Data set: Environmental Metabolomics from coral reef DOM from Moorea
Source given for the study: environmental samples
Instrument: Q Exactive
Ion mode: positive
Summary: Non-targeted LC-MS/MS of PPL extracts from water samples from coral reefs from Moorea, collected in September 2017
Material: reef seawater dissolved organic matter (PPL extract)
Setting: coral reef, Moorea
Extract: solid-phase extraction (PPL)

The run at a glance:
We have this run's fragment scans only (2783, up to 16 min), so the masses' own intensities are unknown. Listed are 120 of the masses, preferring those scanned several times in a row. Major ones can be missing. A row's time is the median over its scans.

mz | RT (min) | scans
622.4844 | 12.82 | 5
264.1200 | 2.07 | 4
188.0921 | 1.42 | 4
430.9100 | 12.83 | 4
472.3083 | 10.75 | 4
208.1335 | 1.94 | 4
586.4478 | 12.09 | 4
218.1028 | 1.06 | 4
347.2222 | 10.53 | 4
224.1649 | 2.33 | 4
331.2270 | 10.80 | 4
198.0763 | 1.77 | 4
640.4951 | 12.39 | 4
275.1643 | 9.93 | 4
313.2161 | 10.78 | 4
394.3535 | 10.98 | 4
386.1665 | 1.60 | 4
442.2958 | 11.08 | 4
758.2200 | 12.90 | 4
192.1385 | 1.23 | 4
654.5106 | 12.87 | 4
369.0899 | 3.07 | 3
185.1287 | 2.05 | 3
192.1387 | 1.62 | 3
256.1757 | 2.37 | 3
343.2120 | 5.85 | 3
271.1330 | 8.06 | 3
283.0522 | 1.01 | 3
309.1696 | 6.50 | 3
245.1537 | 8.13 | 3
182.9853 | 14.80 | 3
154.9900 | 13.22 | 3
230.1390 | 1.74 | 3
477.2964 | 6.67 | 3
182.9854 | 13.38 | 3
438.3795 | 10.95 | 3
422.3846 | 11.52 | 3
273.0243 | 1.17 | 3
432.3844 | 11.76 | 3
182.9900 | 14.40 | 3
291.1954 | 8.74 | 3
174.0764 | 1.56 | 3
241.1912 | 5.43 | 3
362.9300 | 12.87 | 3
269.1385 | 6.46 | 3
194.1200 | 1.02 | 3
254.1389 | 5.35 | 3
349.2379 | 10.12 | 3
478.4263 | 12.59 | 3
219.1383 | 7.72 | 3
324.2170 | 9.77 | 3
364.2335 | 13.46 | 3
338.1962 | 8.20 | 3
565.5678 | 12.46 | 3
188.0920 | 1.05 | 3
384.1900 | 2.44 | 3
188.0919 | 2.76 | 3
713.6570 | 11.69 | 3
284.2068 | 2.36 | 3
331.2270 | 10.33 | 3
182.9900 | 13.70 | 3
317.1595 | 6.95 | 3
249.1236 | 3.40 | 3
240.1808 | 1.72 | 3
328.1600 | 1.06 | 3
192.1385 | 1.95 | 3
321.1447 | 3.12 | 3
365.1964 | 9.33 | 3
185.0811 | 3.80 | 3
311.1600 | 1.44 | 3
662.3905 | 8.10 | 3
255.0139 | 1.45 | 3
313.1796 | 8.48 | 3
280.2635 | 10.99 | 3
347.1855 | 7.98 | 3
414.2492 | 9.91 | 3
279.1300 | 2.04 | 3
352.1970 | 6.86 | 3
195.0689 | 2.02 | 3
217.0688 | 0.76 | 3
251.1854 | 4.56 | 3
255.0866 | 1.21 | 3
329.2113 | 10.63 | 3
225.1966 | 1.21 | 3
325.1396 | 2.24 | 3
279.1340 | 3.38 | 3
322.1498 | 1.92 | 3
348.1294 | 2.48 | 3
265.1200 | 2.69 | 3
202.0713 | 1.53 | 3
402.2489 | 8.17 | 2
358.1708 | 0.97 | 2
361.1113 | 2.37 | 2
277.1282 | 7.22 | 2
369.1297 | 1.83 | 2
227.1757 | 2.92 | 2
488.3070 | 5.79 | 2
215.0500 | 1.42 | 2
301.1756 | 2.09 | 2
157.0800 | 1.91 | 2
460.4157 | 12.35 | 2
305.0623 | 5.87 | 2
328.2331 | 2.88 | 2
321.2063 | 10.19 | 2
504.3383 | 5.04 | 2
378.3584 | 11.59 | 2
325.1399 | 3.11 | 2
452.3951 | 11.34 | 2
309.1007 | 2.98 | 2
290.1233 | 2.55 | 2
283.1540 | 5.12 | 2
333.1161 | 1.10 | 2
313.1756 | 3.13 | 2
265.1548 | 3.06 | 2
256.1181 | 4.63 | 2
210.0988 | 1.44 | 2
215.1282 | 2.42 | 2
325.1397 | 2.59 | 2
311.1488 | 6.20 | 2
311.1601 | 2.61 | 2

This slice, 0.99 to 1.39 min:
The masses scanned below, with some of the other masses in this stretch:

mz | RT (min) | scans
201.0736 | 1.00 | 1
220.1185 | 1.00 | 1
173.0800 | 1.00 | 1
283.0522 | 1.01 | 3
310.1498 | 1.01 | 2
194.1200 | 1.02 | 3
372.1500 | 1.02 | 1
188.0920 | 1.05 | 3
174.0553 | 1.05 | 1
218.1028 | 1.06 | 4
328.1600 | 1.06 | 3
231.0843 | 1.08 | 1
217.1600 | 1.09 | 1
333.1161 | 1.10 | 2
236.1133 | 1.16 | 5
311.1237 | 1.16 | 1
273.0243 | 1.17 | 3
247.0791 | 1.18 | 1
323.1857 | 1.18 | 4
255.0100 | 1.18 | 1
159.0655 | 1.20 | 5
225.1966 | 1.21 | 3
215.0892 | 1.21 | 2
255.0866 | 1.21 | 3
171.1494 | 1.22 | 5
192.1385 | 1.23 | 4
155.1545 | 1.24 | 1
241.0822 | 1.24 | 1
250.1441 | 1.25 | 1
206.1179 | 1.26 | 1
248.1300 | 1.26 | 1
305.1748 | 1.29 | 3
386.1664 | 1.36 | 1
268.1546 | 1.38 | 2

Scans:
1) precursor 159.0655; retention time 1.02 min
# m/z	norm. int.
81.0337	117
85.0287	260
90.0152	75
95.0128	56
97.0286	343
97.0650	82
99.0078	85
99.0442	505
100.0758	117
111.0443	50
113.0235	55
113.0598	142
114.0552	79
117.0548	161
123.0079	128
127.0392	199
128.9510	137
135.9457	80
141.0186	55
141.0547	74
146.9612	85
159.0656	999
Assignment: The ion is C7H11O4+.
Assigned peaks: 159.0656 = precursor | 141.0547 = C7H9O3+ (H2O lost) | 127.0392 = C6H7O3+ (CH4O lost) | 117.0548 = C5H9O3+ (C2H2O lost) | 113.0598 = C6H9O2+ (CH2O2 lost) | 113.0235 = C5H5O3+ (C2H6O lost) | 111.0443 = C6H7O2+ (CH4O2 lost) | 99.0442 = C5H7O2+ (C2H4O2 lost) | 99.0078 = C4H3O3+ (C3H8O lost) | 97.0650 = C6H9O+ (CH2O3 lost) | 97.0286 = C5H5O2+ (C2H6O2 lost) | 95.0128 = C5H3O2+ | 85.0287 = C4H5O2+ (C3H6O2 lost) | 81.0337 = C5H5O+ (C2H6O3 lost)

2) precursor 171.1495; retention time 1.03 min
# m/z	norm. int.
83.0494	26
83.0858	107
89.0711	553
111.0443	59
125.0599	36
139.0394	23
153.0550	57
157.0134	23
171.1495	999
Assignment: C9H19N2O+; most likely C9H18N2O as [M+H]+. No structure assigned.
Assigned peaks: 171.1495 = precursor | 89.0711 = C3H9N2O+ (C6H10 lost) | 83.0858 = C6H11+ (C3H8N2O lost) | 83.0494 = C5H7O+ (C4H12N2 lost)

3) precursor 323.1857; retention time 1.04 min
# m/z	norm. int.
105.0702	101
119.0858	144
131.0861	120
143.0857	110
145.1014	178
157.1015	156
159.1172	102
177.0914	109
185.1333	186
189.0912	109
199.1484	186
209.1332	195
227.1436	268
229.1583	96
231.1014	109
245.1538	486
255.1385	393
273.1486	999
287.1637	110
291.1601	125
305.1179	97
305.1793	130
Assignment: C18H27O5+; most likely C18H26O5 as [M+H]+. No structure assigned.
Assigned peaks: 291.1601 = C17H23O4+ (CH4O lost) | 287.1637 = C18H23O3+ (2 H2O lost) | 273.1486 = C17H21O3+ | 255.1385 = C17H19O2+ | 245.1538 = C16H21O2+ (C2H6O3 lost) | 229.1583 = C16H21O+ (C2H6O4 lost) | 227.1436 = C16H19O+ | 209.1332 = C16H17+ | 199.1484 = C15H19+ (C3H8O5 lost) | 189.0912 = C12H13O2+ (C6H14O3 lost) | 185.1333 = C14H17+ (C4H10O5 lost) | 177.0914 = C11H13O2+ (C7H14O3 lost) | 159.1172 = C12H15+ (C6H12O5 lost) | 157.1015 = C12H13+ (C6H14O5 lost) | 143.0857 = C11H11+ (C7H16O5 lost) | 119.0858 = C9H11+ | 105.0702 = C8H9+

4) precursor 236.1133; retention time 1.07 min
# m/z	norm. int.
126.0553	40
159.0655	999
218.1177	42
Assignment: Likely triacetin, CC(=O)OCC(COC(C)=O)OC(C)=O (C9H14O6, [M+NH4]+).
Assigned peaks: 159.0655 = C7H11O4+ (C2H7NO2 lost)
Structure candidates for C9H14O6 [M+NH4]+, most likely first: triacetin, CC(=O)OCC(COC(C)=O)OC(C)=O 0.80 | 1,1-diacetyloxypropan-2-yl acetate, CC(=O)OC(C)C(OC(C)=O)OC(C)=O 0.04 | not listed 0.16

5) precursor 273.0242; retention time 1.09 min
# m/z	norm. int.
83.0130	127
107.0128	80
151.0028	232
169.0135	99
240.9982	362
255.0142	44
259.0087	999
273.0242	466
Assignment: Precursor ion composition C10H9O9+; no structure assigned.
Assigned peaks: 273.0242 = precursor | 259.0087 = C9H7O9+ (CH2 lost) | 255.0142 = C10H7O8+ (H2O lost) | 240.9982 = C9H5O8+ (CH4O lost) | 169.0135 = C7H5O5+ (C3H4O4 lost) | 83.0130 = C4H3O2+ (C6H6O7 lost)

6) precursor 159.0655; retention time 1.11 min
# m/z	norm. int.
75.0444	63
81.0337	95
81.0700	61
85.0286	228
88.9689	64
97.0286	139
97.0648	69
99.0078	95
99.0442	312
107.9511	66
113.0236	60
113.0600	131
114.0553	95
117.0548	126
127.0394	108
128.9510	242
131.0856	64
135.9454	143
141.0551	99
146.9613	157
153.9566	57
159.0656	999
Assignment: The ion is C7H11O4+. May be an in-source fragment.
Assigned peaks: 159.0656 = precursor | 141.0551 = C7H9O3+ (H2O lost) | 127.0394 = C6H7O3+ (CH4O lost) | 117.0548 = C5H9O3+ (C2H2O lost) | 113.0600 = C6H9O2+ (CH2O2 lost) | 113.0236 = C5H5O3+ (C2H6O lost) | 99.0442 = C5H7O2+ (C2H4O2 lost) | 99.0078 = C4H3O3+ (C3H8O lost) | 97.0648 = C6H9O+ (CH2O3 lost) | 97.0286 = C5H5O2+ (C2H6O2 lost) | 85.0286 = C4H5O2+ (C3H6O2 lost) | 81.0700 = C6H9+ (CH2O4 lost) | 81.0337 = C5H5O+ (C2H6O3 lost) | 75.0444 = C3H7O2+ (C4H4O2 lost)

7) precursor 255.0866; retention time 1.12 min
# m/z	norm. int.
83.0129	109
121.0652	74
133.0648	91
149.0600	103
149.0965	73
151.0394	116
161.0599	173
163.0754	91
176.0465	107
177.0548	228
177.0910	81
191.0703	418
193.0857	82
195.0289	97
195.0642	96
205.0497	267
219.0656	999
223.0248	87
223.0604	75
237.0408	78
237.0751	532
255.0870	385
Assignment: C12H15O6+; most likely C12H14O6 as [M+H]+. No structure assigned.
Assigned peaks: 255.0870 = precursor | 237.0751 = C12H13O5+ (H2O lost) | 223.0604 = C11H11O5+ (CH4O lost) | 219.0656 = C12H11O4+ (2 H2O lost) | 205.0497 = C11H9O4+ | 195.0289 = C9H7O5+ (C3H8O lost) | 193.0857 = C11H13O3+ (CH2O3 lost) | 191.0703 = C11H11O3+ (CH2O2 + H2O lost) | 177.0910 = C11H13O2+ (CH2O4 lost) | 177.0548 = C10H9O3+ (C2H6O3 lost) | 176.0465 = C10H8O3+• | 163.0754 = C10H11O2+ (C2H4O4 lost) | 161.0599 = C10H9O2+ (C2H6O4 lost) | 151.0394 = C8H7O3+ (C4H8O3 lost) | 149.0965 = C10H13O+ (C2H2O5 lost) | 149.0600 = C9H9O2+ (C3H6O4 lost) | 133.0648 = C9H9O+ (C3H6O5 lost) | 121.0652 = C8H9O+ (C4H6O5 lost) | 83.0129 = C4H3O2+ (C8H12O4 lost)

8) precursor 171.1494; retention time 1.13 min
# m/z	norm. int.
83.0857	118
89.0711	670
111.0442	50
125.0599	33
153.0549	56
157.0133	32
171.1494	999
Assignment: C9H19N2O+; most likely C9H18N2O as [M+H]+. No structure assigned.
Assigned peaks: 171.1494 = precursor | 89.0711 = C3H9N2O+ (C6H10 lost) | 83.0857 = C6H11+ (C3H8N2O lost)
Structure candidates for C9H18N2O [M+H]+, most likely first: 3-Cyclohexyl-1,1-dimethylurea, CN(C)C(=O)NC1CCCCC1 0.12 | 1-Cyclohexyl-3-ethylurea, CCNC(=O)NC1CCCCC1 0.05 | not listed 0.83

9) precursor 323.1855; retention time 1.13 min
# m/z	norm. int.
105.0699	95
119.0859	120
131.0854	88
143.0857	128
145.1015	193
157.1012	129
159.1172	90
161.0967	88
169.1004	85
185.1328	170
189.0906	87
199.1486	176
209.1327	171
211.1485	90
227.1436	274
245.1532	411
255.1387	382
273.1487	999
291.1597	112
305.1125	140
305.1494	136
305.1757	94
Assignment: C18H27O5+; most likely C18H26O5 as [M+H]+. No structure assigned.
Assigned peaks: 305.1757 = C18H25O4+ (H2O lost) | 291.1597 = C17H23O4+ (CH4O lost) | 273.1487 = C17H21O3+ | 255.1387 = C17H19O2+ | 245.1532 = C16H21O2+ (C2H6O3 lost) | 227.1436 = C16H19O+ | 211.1485 = C16H19+ | 209.1327 = C16H17+ | 199.1486 = C15H19+ (C3H8O5 lost) | 189.0906 = C12H13O2+ (C6H14O3 lost) | 185.1328 = C14H17+ (C4H10O5 lost) | 169.1004 = C13H13+ | 161.0967 = C11H13O+ (C7H14O4 lost) | 159.1172 = C12H15+ (C6H12O5 lost) | 157.1012 = C12H13+ (C6H14O5 lost) | 143.0857 = C11H11+ (C7H16O5 lost) | 119.0859 = C9H11+ | 105.0699 = C8H9+

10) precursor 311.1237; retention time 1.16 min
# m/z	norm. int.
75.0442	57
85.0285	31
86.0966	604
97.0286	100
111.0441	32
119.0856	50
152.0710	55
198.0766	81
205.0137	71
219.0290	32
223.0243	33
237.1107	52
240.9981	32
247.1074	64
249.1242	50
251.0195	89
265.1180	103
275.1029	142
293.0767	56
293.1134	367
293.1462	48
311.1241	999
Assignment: Best ion formula, uncertain: C14H19N2O6+.
Assigned peaks: 311.1241 = precursor | 293.1134 = C14H17N2O5+ (H2O lost) | 275.1029 = C14H15N2O4+ (2 H2O lost) | 265.1180 = C13H17N2O4+ (CH2O2 lost) | 249.1242 = C13H17N2O3+ (CH2O3 lost) | 247.1074 = C13H15N2O3+ (CH2O2 + H2O lost) | 223.0243 = C10H7O6+ (C4H12N2 lost) | 219.0290 = C11H7O5+ | 198.0766 = C9H12NO4+ (C5H7NO2 lost) | 152.0710 = C8H10NO2+ (C6H9NO4 lost) | 119.0856 = C9H11+ (C5H8N2O6 lost) | 111.0441 = C6H7O2+ | 97.0286 = C5H5O2+ | 86.0966 = C5H12N+ | 85.0285 = C4H5O2+ | 75.0442 = C3H7O2+

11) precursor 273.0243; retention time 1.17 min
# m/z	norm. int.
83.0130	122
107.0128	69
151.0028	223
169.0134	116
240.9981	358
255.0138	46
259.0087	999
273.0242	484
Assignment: Best ion formula, uncertain: C10H9O9+. This ion alone may not settle the call.
Assigned peaks: 273.0242 = precursor | 259.0087 = C9H7O9+ (CH2 lost) | 255.0138 = C10H7O8+ (H2O lost) | 240.9981 = C9H5O8+ (CH4O lost) | 169.0134 = C7H5O5+ (C3H4O4 lost) | 83.0130 = C4H3O2+ (C6H6O7 lost)

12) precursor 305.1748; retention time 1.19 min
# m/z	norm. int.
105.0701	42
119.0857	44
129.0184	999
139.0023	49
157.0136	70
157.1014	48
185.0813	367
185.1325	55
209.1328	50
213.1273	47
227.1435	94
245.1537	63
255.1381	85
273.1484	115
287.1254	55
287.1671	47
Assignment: The ion is C18H25O4+. This ion alone may not settle the call.
Assigned peaks: 273.1484 = C17H21O3+ (CH4O lost) | 255.1381 = C17H19O2+ | 245.1537 = C16H21O2+ (C2H4O2 lost) | 227.1435 = C16H19O+ (C2H6O3 lost) | 213.1273 = C15H17O+ (C3H8O3 lost) | 209.1328 = C16H17+ | 185.1325 = C14H17+ (C4H8O4 lost) | 185.0813 = C9H13O4+ (C9H12 lost) | 157.1014 = C12H13+ (C6H12O4 lost) | 129.0184 = C5H5O4+ (C13H20 lost) | 119.0857 = C9H11+ (C9H14O4 lost) | 105.0701 = C8H9+

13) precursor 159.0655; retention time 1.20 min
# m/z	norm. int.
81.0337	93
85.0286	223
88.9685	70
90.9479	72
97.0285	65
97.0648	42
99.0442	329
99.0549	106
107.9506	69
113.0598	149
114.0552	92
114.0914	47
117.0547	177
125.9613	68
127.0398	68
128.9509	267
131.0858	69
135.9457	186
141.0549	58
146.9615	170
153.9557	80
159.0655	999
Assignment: The ion is C7H11O4+. May be an in-source fragment.
Assigned peaks: 159.0655 = precursor | 141.0549 = C7H9O3+ (H2O lost) | 127.0398 = C6H7O3+ (CH4O lost) | 117.0547 = C5H9O3+ (C2H2O lost) | 113.0598 = C6H9O2+ (CH2O2 lost) | 99.0442 = C5H7O2+ (C2H4O2 lost) | 97.0648 = C6H9O+ (CH2O3 lost) | 97.0285 = C5H5O2+ (C2H6O2 lost) | 85.0286 = C4H5O2+ (C3H6O2 lost) | 81.0337 = C5H5O+ (C2H6O3 lost)

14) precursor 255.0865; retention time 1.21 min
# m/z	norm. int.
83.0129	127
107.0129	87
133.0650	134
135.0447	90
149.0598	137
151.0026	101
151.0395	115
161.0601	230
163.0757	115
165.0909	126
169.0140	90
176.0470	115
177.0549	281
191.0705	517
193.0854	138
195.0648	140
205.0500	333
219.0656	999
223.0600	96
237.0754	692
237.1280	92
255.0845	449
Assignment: C12H15O6+; most likely C12H14O6 as [M+H]+. No structure assigned.
Assigned peaks: 255.0845 = precursor | 237.0754 = C12H13O5+ (H2O lost) | 223.0600 = C11H11O5+ (CH4O lost) | 219.0656 = C12H11O4+ (2 H2O lost) | 205.0500 = C11H9O4+ | 195.0648 = C10H11O4+ (C2H4O2 lost) | 193.0854 = C11H13O3+ (CH2O3 lost) | 191.0705 = C11H11O3+ (CH2O2 + H2O lost) | 177.0549 = C10H9O3+ (C2H6O3 lost) | 176.0470 = C10H8O3+• | 169.0140 = C7H5O5+ (C5H10O lost) | 165.0909 = C10H13O2+ (C2H2O4 lost) | 163.0757 = C10H11O2+ (C2H4O4 lost) | 161.0601 = C10H9O2+ (C2H6O4 lost) | 151.0395 = C8H7O3+ (C4H8O3 lost) | 149.0598 = C9H9O2+ (C3H6O4 lost) | 135.0447 = C8H7O2+ (C4H8O4 lost) | 133.0650 = C9H9O+ (C3H6O5 lost) | 83.0129 = C4H3O2+ (C8H12O4 lost)

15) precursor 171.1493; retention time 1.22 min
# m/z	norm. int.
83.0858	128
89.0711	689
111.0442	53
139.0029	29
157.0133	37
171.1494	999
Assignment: C9H19N2O+; most likely C9H18N2O as [M+H]+. No structure assigned.
Assigned peaks: 171.1494 = precursor | 89.0711 = C3H9N2O+ (C6H10 lost) | 83.0858 = C6H11+ (C3H8N2O lost)

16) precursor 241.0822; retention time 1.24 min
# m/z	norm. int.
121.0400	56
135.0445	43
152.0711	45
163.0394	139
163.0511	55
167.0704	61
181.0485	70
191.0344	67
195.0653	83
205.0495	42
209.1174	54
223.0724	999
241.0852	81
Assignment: The ion is C10H13N2O5+.
Assigned peaks: 223.0724 = C10H11N2O4+ (H2O lost) | 167.0704 = C9H11O3+ (CH2N2O2 lost) | 163.0511 = C8H7N2O2+ (C2H6O3 lost) | 163.0394 = C9H7O3+ (CH6N2O2 lost) | 152.0711 = C8H10NO2+ (C2H3NO3 lost) | 135.0445 = C8H7O2+ (C2H6N2O3 lost) | 121.0400 = C6H5N2O+ (C4H8O4 lost)

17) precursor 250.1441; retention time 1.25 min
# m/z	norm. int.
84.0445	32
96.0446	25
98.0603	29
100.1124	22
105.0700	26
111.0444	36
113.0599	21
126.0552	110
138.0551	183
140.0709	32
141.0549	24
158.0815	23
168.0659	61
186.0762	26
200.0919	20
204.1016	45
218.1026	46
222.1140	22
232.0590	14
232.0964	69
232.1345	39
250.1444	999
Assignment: The ion is C14H20NO3+.
Assigned peaks: 250.1444 = precursor | 204.1016 = C12H14NO2+ (C2H6O lost) | 168.0659 = C8H10NO3+ (C6H10 lost) | 158.0815 = C7H12NO3+ (C7H8 lost) | 141.0549 = C7H9O3+ (C7H11N lost) | 140.0709 = C7H10NO2+ (C7H10O lost) | 138.0551 = C7H8NO2+ (C7H12O lost) | 126.0552 = C6H8NO2+ (C8H12O lost) | 113.0599 = C6H9O2+ (C8H11NO lost) | 111.0444 = C6H7O2+ (C8H13NO lost) | 105.0700 = C8H9+ (C6H11NO3 lost) | 100.1124 = C6H14N+ (C8H6O3 lost) | 98.0603 = C5H8NO+ (C9H12O2 lost) | 96.0446 = C5H6NO+ (C9H14O2 lost) | 84.0445 = C4H6NO+ (C10H14O2 lost)

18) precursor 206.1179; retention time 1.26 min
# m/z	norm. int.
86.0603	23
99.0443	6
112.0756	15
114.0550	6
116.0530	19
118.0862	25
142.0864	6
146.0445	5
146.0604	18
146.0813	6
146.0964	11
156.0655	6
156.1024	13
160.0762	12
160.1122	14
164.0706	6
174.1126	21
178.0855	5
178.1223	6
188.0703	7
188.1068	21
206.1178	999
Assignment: The ion is C12H16NO2+.
Assigned peaks: 206.1178 = precursor | 188.1068 = C12H14NO+ (H2O lost) | 178.1223 = C11H16NO+ (CO lost) | 178.0855 = C10H12NO2+ (C2H4 lost) | 164.0706 = C9H10NO2+ (C3H6 lost) | 160.1122 = C11H14N+ (CH2O2 lost) | 160.0762 = C10H10NO+ (C2H6O lost) | 156.1024 = C8H14NO2+ (C4H2 lost) | 146.0964 = C10H12N+ (C2H4O2 lost) | 146.0604 = C9H8NO+ (C3H8O lost) | 142.0864 = C7H12NO2+ (C5H4 lost) | 118.0862 = C5H12NO2+ (C7H4 lost) | 114.0550 = C5H8NO2+ (C7H8 lost) | 112.0756 = C6H10NO+ (C6H6O lost) | 99.0443 = C5H7O2+ (C7H9N lost) | 86.0603 = C4H8NO+ (C8H8O lost)

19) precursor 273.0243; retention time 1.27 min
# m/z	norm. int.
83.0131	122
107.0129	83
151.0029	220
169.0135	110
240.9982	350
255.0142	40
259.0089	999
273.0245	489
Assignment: The ion is C10H9O9+. This ion alone may not settle the call.
Assigned peaks: 273.0245 = precursor | 259.0089 = C9H7O9+ (CH2 lost) | 255.0142 = C10H7O8+ (H2O lost) | 240.9982 = C9H5O8+ (CH4O lost) | 169.0135 = C7H5O5+ (C3H4O4 lost) | 83.0131 = C4H3O2+ (C6H6O7 lost)

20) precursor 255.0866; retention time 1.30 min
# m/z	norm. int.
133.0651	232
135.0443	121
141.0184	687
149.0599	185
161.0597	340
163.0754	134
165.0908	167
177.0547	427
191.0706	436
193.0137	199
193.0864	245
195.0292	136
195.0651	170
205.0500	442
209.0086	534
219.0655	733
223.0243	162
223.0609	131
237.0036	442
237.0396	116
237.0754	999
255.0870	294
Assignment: C12H15O6+; most likely C12H14O6 as [M+H]+. No structure assigned.
Assigned peaks: 255.0870 = precursor | 237.0754 = C12H13O5+ (H2O lost) | 223.0609 = C11H11O5+ (CH4O lost) | 219.0655 = C12H11O4+ (2 H2O lost) | 205.0500 = C11H9O4+ | 195.0651 = C10H11O4+ (C2H4O2 lost) | 195.0292 = C9H7O5+ (C3H8O lost) | 193.0864 = C11H13O3+ (CH2O3 lost) | 193.0137 = C9H5O5+ | 191.0706 = C11H11O3+ (CH2O2 + H2O lost) | 177.0547 = C10H9O3+ (C2H6O3 lost) | 165.0908 = C10H13O2+ (C2H2O4 lost) | 163.0754 = C10H11O2+ (C2H4O4 lost) | 161.0597 = C10H9O2+ (C2H6O4 lost) | 149.0599 = C9H9O2+ (C3H6O4 lost) | 141.0184 = C6H5O4+ (C6H10O2 lost) | 135.0443 = C8H7O2+ (C4H8O4 lost) | 133.0651 = C9H9O+ (C3H6O5 lost)

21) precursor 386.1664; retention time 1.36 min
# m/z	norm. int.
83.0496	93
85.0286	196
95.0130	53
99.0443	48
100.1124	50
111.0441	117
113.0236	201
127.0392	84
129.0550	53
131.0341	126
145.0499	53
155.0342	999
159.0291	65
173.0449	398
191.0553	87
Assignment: C14H28NO11+; most likely C14H24O11 as [M+NH4]+. No structure assigned. Class: Organooxygen compounds.
Assigned peaks: 191.0553 = C7H11O6+ (C7H17NO5 lost) | 173.0449 = C7H9O5+ | 159.0291 = C6H7O5+ | 155.0342 = C7H7O4+ | 145.0499 = C6H9O4+ | 131.0341 = C5H7O4+ | 129.0550 = C6H9O3+ | 127.0392 = C6H7O3+ | 113.0236 = C5H5O3+ | 111.0441 = C6H7O2+ | 99.0443 = C5H7O2+ | 95.0130 = C5H3O2+ | 85.0286 = C4H5O2+ | 83.0496 = C5H7O+

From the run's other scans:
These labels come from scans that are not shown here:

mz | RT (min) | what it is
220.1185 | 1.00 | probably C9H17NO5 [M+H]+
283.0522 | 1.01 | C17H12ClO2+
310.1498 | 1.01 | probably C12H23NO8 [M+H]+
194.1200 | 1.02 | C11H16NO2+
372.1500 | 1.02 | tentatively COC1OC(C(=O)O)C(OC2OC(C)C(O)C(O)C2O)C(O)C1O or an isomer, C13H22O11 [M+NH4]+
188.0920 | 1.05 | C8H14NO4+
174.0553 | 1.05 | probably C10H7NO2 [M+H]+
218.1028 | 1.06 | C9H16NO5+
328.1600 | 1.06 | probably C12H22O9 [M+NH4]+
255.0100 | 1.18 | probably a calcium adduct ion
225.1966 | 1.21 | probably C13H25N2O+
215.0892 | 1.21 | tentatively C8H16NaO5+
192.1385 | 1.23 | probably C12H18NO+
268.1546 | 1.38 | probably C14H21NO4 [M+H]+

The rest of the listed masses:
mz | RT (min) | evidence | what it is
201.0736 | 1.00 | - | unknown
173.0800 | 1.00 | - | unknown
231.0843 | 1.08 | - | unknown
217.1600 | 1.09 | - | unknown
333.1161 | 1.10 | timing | probably [M+Na]+ of the molecule that gives 328.1600 (C12H22O9)
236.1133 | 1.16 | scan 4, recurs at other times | likely triacetin, C9H14O6 [M+NH4]+ (perhaps background, or a peak's tail)
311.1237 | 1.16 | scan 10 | tentatively C14H19N2O6+
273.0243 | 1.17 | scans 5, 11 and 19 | C10H9O9+
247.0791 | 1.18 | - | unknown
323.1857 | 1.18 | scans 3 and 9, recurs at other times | probably C18H26O5 [M+H]+ (perhaps background, or a peak's tail)
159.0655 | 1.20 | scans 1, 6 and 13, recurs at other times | C7H11O4+ (perhaps background, or a peak's tail)
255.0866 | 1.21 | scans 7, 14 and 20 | probably C12H14O6 [M+H]+
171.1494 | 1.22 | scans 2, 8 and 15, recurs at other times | probably C9H18N2O [M+H]+ (perhaps background, or a peak's tail)
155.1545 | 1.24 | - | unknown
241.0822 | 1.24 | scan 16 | C10H13N2O5+
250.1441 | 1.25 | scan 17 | C14H20NO3+
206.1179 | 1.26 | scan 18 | C12H16NO2+
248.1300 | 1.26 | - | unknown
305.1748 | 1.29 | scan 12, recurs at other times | probably C18H25O4+ (perhaps background, or a peak's tail)
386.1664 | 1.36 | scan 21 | probably C14H24O11 [M+NH4]+

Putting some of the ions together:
- At 1.06 min, 2 masses probably come from one molecule, C12H22O9: 328.1600 [M+NH4]+ and 333.1161 [M+Na]+.